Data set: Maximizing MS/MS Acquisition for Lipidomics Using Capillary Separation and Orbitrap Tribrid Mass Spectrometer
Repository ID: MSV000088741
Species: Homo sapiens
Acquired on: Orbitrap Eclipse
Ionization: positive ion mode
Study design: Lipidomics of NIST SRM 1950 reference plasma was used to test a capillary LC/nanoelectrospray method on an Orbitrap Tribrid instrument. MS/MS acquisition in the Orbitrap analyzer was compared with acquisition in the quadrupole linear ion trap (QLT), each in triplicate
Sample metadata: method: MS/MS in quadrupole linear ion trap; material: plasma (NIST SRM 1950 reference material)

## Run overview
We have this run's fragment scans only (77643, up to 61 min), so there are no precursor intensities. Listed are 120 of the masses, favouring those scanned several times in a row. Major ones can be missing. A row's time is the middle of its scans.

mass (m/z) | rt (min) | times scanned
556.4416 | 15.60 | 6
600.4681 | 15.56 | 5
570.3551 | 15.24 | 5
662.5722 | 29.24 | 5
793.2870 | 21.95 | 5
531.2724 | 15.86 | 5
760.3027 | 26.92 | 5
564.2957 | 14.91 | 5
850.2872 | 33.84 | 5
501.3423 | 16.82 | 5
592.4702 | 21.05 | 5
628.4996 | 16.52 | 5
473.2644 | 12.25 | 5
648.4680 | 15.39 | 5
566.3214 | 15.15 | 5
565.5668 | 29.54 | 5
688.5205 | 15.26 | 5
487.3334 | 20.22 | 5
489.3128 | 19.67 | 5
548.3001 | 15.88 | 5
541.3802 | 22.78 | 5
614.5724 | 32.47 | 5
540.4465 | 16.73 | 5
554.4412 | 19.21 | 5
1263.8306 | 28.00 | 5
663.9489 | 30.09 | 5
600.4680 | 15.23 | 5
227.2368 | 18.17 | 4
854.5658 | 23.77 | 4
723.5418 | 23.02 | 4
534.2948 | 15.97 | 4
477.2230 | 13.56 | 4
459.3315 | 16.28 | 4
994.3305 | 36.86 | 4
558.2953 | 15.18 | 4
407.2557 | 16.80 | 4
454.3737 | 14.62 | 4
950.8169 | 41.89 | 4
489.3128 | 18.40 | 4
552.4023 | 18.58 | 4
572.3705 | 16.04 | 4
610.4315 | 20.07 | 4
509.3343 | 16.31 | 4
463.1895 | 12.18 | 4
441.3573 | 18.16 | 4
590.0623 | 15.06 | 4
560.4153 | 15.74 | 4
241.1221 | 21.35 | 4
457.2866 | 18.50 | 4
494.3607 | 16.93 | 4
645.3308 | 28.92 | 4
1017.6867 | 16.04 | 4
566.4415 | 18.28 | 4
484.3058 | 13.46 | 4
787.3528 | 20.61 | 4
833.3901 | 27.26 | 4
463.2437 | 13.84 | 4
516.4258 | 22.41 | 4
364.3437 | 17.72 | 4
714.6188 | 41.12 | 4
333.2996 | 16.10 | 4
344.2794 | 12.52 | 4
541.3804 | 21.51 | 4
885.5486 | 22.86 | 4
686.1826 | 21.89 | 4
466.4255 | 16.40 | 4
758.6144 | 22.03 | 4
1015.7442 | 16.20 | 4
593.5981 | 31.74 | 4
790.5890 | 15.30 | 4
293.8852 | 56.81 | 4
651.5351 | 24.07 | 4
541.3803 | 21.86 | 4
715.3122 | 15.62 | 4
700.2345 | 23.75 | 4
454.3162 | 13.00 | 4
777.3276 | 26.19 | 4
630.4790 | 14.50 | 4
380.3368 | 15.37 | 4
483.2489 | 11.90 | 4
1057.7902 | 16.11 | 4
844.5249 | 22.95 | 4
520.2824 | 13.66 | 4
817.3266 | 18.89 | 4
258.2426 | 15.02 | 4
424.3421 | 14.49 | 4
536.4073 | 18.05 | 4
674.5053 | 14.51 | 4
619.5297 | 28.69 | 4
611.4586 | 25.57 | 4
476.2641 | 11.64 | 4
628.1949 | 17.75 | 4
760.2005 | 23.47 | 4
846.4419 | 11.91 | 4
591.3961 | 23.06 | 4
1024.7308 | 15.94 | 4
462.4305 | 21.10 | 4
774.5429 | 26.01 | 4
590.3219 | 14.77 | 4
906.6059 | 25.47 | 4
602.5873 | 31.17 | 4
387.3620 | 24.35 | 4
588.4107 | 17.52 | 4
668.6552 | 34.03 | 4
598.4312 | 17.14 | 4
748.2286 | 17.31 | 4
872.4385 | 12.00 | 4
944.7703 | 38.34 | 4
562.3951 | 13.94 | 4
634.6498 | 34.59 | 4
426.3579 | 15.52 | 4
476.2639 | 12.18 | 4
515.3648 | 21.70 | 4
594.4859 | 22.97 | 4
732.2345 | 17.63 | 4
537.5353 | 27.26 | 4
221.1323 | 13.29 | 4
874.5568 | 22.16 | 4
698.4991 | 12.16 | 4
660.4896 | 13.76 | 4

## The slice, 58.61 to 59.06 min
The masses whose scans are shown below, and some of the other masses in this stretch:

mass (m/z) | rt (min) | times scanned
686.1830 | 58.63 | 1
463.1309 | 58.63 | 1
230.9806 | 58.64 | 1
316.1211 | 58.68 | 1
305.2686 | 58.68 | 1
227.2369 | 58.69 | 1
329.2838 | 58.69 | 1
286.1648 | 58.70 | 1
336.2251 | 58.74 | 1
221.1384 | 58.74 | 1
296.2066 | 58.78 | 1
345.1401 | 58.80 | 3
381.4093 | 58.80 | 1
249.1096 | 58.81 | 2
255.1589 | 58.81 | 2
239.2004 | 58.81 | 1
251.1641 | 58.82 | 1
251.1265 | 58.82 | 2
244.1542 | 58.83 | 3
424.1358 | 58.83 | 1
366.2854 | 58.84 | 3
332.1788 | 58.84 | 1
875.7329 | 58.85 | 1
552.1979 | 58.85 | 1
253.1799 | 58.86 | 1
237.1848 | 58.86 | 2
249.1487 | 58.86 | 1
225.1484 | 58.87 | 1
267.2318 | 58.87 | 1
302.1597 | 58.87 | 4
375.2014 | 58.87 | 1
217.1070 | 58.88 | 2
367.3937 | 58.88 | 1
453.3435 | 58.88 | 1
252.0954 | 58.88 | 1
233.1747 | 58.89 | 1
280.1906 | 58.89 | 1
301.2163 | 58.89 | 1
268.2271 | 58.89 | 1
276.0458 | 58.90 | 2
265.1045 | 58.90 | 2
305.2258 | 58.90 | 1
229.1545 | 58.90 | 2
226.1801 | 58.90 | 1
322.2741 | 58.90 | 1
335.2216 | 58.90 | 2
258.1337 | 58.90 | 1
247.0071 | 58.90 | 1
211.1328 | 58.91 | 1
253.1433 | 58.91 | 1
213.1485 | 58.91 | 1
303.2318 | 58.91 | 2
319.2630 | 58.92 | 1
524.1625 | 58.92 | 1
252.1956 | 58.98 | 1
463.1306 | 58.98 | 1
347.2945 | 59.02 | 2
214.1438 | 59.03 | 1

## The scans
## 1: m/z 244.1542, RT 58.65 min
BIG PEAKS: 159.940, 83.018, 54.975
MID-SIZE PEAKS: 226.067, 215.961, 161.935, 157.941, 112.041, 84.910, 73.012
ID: Tentative composition C12H22NO4+. Some main peaks are unassigned, so the spectrum may be mixed.

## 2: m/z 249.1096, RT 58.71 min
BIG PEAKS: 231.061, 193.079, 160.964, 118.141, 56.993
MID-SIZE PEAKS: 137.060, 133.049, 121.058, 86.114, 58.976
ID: The ion is C12H18NaO4+. This ion alone may not settle the call. Some main peaks are unassigned, so the spectrum may be mixed.

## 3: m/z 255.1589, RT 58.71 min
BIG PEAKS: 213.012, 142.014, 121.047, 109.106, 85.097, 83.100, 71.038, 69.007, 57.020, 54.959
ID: Unknown.

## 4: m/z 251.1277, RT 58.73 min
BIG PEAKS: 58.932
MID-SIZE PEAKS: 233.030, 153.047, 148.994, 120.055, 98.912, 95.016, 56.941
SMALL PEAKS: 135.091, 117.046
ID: The ion is C14H19O4+. This scan alone may not settle the call. Some main peaks are unassigned, so the spectrum may be mixed.

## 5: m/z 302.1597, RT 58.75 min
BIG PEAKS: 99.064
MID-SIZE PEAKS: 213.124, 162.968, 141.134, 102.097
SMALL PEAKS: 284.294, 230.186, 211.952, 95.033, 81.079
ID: The ion is C14H24NO6+. This scan alone may not settle the call.

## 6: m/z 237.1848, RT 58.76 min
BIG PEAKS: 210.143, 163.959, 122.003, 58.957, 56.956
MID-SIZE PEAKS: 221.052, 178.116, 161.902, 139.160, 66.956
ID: Tentative composition C15H25O2+. Some main peaks are unassigned, so the spectrum may be mixed.

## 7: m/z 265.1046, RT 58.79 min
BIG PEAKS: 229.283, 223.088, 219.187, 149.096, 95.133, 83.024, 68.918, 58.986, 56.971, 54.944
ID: Tentative composition C12H18NaO5+. This ion alone may not settle the call. Some main peaks are unassigned, so the spectrum may be mixed.

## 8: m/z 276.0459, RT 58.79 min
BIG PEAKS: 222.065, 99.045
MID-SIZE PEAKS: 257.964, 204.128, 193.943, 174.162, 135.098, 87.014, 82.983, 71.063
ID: Unknown.

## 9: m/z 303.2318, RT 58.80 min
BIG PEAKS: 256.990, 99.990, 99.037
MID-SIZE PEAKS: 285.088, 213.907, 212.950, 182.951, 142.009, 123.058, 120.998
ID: Tentative composition C20H31O2+. Some main peaks are unassigned, so the spectrum may be mixed.

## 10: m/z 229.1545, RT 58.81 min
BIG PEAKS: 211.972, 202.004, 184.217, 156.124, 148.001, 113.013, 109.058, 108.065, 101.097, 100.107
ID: Tentative composition C11H21N2O3+. This scan alone may not settle the call. Some main peaks are unassigned, so the spectrum may be mixed.

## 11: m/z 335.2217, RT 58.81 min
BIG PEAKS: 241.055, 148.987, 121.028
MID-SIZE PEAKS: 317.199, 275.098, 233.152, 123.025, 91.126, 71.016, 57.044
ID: Tentative composition C20H31O4+.

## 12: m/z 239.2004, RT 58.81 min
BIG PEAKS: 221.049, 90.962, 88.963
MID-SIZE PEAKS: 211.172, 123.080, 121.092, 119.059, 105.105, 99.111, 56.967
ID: Tentative composition C15H27O2+. Some main peaks are unassigned, so the spectrum may be mixed.

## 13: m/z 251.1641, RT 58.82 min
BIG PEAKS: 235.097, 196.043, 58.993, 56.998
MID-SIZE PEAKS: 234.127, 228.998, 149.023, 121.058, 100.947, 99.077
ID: Tentative composition C15H23O3+. Some main peaks are unassigned, so the spectrum may be mixed.

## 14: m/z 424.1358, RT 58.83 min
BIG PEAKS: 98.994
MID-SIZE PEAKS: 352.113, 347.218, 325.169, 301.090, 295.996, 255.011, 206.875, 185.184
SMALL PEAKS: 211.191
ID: Tentative composition C19H26N3O4S2+. (p = 0.54).
Assigned peaks:
- m/z 352.113 C16H22N3O2S2+
- m/z 98.994 C3HNO3+•

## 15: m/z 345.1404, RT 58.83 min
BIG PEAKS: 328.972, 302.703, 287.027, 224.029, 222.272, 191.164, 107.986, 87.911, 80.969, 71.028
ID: No annotation.

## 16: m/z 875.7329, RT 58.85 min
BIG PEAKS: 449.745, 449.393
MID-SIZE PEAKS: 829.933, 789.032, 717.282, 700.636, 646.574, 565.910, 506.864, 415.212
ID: Tentative composition C52H100NaO8+. This ion alone may not settle the call.

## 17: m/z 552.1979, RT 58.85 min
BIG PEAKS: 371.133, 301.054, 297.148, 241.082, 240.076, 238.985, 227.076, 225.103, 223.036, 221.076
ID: Tentative formulas, best first: C23H35N3NaO9S+ 0.10.

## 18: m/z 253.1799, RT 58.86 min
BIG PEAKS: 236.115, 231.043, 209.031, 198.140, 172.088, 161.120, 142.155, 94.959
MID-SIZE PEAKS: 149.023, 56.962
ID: Tentative composition C15H25O3+. Some main peaks are unassigned, so the spectrum may be mixed.

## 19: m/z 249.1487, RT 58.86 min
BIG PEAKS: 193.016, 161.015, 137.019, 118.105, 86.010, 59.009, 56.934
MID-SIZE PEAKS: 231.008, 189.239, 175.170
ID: Tentative composition C15H21O3+. Some main peaks are unassigned, so the spectrum may be mixed.

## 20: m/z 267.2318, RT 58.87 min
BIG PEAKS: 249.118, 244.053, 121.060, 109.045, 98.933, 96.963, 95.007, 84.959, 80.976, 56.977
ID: Tentative composition C17H31O2+. Some main peaks are unassigned, so the spectrum may be mixed.

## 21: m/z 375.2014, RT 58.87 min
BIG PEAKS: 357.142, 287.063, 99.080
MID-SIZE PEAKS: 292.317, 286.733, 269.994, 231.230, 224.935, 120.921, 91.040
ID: Tentative composition C18H31O8+. Some main peaks are unassigned, so the spectrum may be mixed.

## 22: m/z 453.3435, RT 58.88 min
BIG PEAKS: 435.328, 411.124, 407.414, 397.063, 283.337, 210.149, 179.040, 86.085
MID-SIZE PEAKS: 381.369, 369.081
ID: Tentative composition C24H45N4O4+.

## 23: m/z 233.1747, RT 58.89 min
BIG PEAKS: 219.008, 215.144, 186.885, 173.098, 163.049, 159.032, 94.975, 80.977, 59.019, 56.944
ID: No confident match or formula.

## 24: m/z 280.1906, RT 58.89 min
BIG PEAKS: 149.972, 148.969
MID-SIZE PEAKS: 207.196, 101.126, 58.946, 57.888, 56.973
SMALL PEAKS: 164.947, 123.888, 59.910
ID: Tentative composition C16H26NO3+. Some main peaks are unassigned, so the spectrum may be mixed.

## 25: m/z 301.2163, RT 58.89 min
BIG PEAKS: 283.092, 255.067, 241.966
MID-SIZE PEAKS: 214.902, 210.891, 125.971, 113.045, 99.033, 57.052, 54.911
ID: Tentative composition C20H29O2+. Some main peaks are unassigned, so the spectrum may be mixed.

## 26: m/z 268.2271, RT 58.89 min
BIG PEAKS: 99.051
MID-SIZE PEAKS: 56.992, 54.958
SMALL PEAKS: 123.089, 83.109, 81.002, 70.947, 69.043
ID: Tentative composition C16H30NO2+. Some main peaks are unassigned, so the spectrum may be mixed.

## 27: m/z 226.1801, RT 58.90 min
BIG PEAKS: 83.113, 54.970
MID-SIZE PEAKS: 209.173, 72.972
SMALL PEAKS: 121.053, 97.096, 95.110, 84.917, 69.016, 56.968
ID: Tentative composition C13H24NO2+. Some main peaks are unassigned, so the spectrum may be mixed.

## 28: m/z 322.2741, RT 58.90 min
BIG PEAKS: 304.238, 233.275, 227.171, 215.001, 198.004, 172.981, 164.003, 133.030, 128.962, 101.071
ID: Tentative composition C20H36NO2+. Some main peaks are unassigned, so the spectrum may be mixed.

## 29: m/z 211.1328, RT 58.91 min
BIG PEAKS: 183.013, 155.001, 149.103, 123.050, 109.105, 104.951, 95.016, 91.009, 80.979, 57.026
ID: Tentative composition C12H19O3+. Some main peaks are unassigned, so the spectrum may be mixed.

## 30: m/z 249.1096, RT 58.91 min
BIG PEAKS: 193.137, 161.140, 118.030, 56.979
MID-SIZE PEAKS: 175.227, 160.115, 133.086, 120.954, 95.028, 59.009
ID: The ion is C12H18NaO4+. This ion alone may not settle the call. Some main peaks are unassigned, so the spectrum may be mixed.

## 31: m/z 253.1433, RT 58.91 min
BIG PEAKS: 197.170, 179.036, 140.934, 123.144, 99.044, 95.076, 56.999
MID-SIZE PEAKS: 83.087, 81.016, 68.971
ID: Tentative composition C14H21O4+. Some main peaks are unassigned, so the spectrum may be mixed.

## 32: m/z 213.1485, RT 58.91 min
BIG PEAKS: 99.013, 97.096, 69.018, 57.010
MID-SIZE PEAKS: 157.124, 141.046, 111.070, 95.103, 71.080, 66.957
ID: Tentative composition C12H21O3+. Some main peaks are unassigned, so the spectrum may be mixed.

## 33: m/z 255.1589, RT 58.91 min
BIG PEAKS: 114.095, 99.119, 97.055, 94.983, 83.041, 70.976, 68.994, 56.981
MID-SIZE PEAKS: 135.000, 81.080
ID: No annotation.

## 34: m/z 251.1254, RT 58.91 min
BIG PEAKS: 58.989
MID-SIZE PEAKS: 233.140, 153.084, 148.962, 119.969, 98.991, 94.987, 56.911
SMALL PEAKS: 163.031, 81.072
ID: Tentative composition C12H20NaO4+. (p = 0.61)

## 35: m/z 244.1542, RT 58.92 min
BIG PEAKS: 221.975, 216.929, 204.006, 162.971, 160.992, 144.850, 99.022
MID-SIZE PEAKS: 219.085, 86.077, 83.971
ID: Tentative composition C12H22NO4+. Some main peaks are unassigned, so the spectrum may be mixed.

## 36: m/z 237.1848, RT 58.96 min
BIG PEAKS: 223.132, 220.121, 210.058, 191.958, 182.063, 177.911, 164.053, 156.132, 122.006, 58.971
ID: Tentative composition C15H25O2+. Some main peaks are unassigned, so the spectrum may be mixed.

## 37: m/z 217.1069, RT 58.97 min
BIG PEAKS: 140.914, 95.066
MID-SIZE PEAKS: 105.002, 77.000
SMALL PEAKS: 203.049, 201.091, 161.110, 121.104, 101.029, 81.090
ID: Tentative composition C10H17O5+. This ion alone may not settle the call. Some main peaks are unassigned, so the spectrum may be mixed.

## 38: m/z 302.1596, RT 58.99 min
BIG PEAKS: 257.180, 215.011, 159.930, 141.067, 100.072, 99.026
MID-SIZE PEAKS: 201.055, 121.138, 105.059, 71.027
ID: The ion is C14H24NO6+. This scan alone may not settle the call. Some main peaks are unassigned, so the spectrum may be mixed.

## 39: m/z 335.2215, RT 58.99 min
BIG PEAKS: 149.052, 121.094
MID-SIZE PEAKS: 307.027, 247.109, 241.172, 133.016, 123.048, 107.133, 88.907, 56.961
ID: Tentative composition C20H31O4+. This scan alone may not settle the call.

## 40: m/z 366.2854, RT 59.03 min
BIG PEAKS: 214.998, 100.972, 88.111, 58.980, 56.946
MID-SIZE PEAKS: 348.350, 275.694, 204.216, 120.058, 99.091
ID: Unassigned.

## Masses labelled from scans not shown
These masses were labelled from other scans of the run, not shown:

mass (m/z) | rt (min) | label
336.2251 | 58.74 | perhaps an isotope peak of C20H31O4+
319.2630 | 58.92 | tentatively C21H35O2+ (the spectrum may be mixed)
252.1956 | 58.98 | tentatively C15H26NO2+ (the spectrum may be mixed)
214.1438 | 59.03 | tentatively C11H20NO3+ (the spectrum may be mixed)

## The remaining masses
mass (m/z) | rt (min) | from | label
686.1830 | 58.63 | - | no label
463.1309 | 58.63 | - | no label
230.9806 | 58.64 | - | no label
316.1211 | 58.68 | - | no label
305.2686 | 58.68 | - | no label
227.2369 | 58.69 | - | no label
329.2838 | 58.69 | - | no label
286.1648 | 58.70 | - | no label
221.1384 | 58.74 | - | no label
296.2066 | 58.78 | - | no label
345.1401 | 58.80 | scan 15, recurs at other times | no label (perhaps background, or a peak's tail)
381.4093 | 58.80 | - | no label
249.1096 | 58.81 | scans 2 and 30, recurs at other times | probably C12H18NaO4+ (the spectrum may be mixed) (perhaps background, or a peak's tail)
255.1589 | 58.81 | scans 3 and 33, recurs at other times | no label (perhaps background, or a peak's tail)
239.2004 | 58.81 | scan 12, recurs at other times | tentatively C15H27O2+ (the spectrum may be mixed) (perhaps background, or a peak's tail)
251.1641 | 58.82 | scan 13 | tentatively C15H23O3+ (the spectrum may be mixed)
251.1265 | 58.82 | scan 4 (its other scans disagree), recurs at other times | probably C14H19O4+ (the spectrum may be mixed) (perhaps background, or a peak's tail)
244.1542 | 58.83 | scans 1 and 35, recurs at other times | tentatively C12H22NO4+ (the spectrum may be mixed) (perhaps background, or a peak's tail)
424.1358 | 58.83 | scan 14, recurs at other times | tentatively C19H26N3O4S2+ (perhaps background, or a peak's tail)
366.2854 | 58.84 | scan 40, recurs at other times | no label (perhaps background, or a peak's tail)
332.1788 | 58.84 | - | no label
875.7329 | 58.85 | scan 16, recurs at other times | tentatively C52H100NaO8+ (perhaps background, or a peak's tail)
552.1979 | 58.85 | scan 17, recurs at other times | no label (perhaps background, or a peak's tail)
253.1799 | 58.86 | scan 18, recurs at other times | tentatively C15H25O3+ (the spectrum may be mixed) (perhaps background, or a peak's tail)
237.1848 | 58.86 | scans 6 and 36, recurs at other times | tentatively C15H25O2+ (the spectrum may be mixed) (perhaps background, or a peak's tail)
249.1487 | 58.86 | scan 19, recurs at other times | tentatively C15H21O3+ (the spectrum may be mixed) (perhaps background, or a peak's tail)
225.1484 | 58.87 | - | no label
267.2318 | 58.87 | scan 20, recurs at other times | tentatively C17H31O2+ (the spectrum may be mixed) (perhaps background, or a peak's tail)
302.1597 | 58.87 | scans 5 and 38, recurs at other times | probably C14H24NO6+ (perhaps background, or a peak's tail)
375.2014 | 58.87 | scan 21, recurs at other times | tentatively C18H31O8+ (the spectrum may be mixed) (perhaps background, or a peak's tail)
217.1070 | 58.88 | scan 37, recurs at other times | tentatively C10H17O5+ (the spectrum may be mixed) (perhaps background, or a peak's tail)
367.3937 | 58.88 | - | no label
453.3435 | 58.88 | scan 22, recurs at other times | tentatively C24H45N4O4+ (perhaps background, or a peak's tail)
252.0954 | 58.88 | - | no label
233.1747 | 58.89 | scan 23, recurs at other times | no label (perhaps background, or a peak's tail)
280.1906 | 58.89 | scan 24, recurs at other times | tentatively C16H26NO3+ (the spectrum may be mixed) (perhaps background, or a peak's tail)
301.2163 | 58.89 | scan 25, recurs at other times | tentatively C20H29O2+ (the spectrum may be mixed) (perhaps background, or a peak's tail)
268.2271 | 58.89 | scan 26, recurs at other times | tentatively C16H30NO2+ (the spectrum may be mixed) (perhaps background, or a peak's tail)
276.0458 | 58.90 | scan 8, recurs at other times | no label (perhaps background, or a peak's tail)
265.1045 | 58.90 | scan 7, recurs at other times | tentatively C12H18NaO5+ (the spectrum may be mixed) (perhaps background, or a peak's tail)
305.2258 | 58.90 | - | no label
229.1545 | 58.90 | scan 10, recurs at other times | tentatively C11H21N2O3+ (the spectrum may be mixed) (perhaps background, or a peak's tail)
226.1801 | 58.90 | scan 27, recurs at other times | tentatively C13H24NO2+ (the spectrum may be mixed) (perhaps background, or a peak's tail)
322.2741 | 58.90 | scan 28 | tentatively C20H36NO2+ (the spectrum may be mixed)
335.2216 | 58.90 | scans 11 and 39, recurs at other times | tentatively C20H31O4+ (perhaps background, or a peak's tail)
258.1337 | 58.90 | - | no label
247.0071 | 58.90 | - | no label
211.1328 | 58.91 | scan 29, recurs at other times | tentatively C12H19O3+ (the spectrum may be mixed) (perhaps background, or a peak's tail)
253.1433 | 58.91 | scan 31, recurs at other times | tentatively C14H21O4+ (the spectrum may be mixed) (perhaps background, or a peak's tail)
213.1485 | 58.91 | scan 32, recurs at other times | tentatively C12H21O3+ (the spectrum may be mixed) (perhaps background, or a peak's tail)
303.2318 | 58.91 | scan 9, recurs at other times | tentatively C20H31O2+ (the spectrum may be mixed) (perhaps background, or a peak's tail)
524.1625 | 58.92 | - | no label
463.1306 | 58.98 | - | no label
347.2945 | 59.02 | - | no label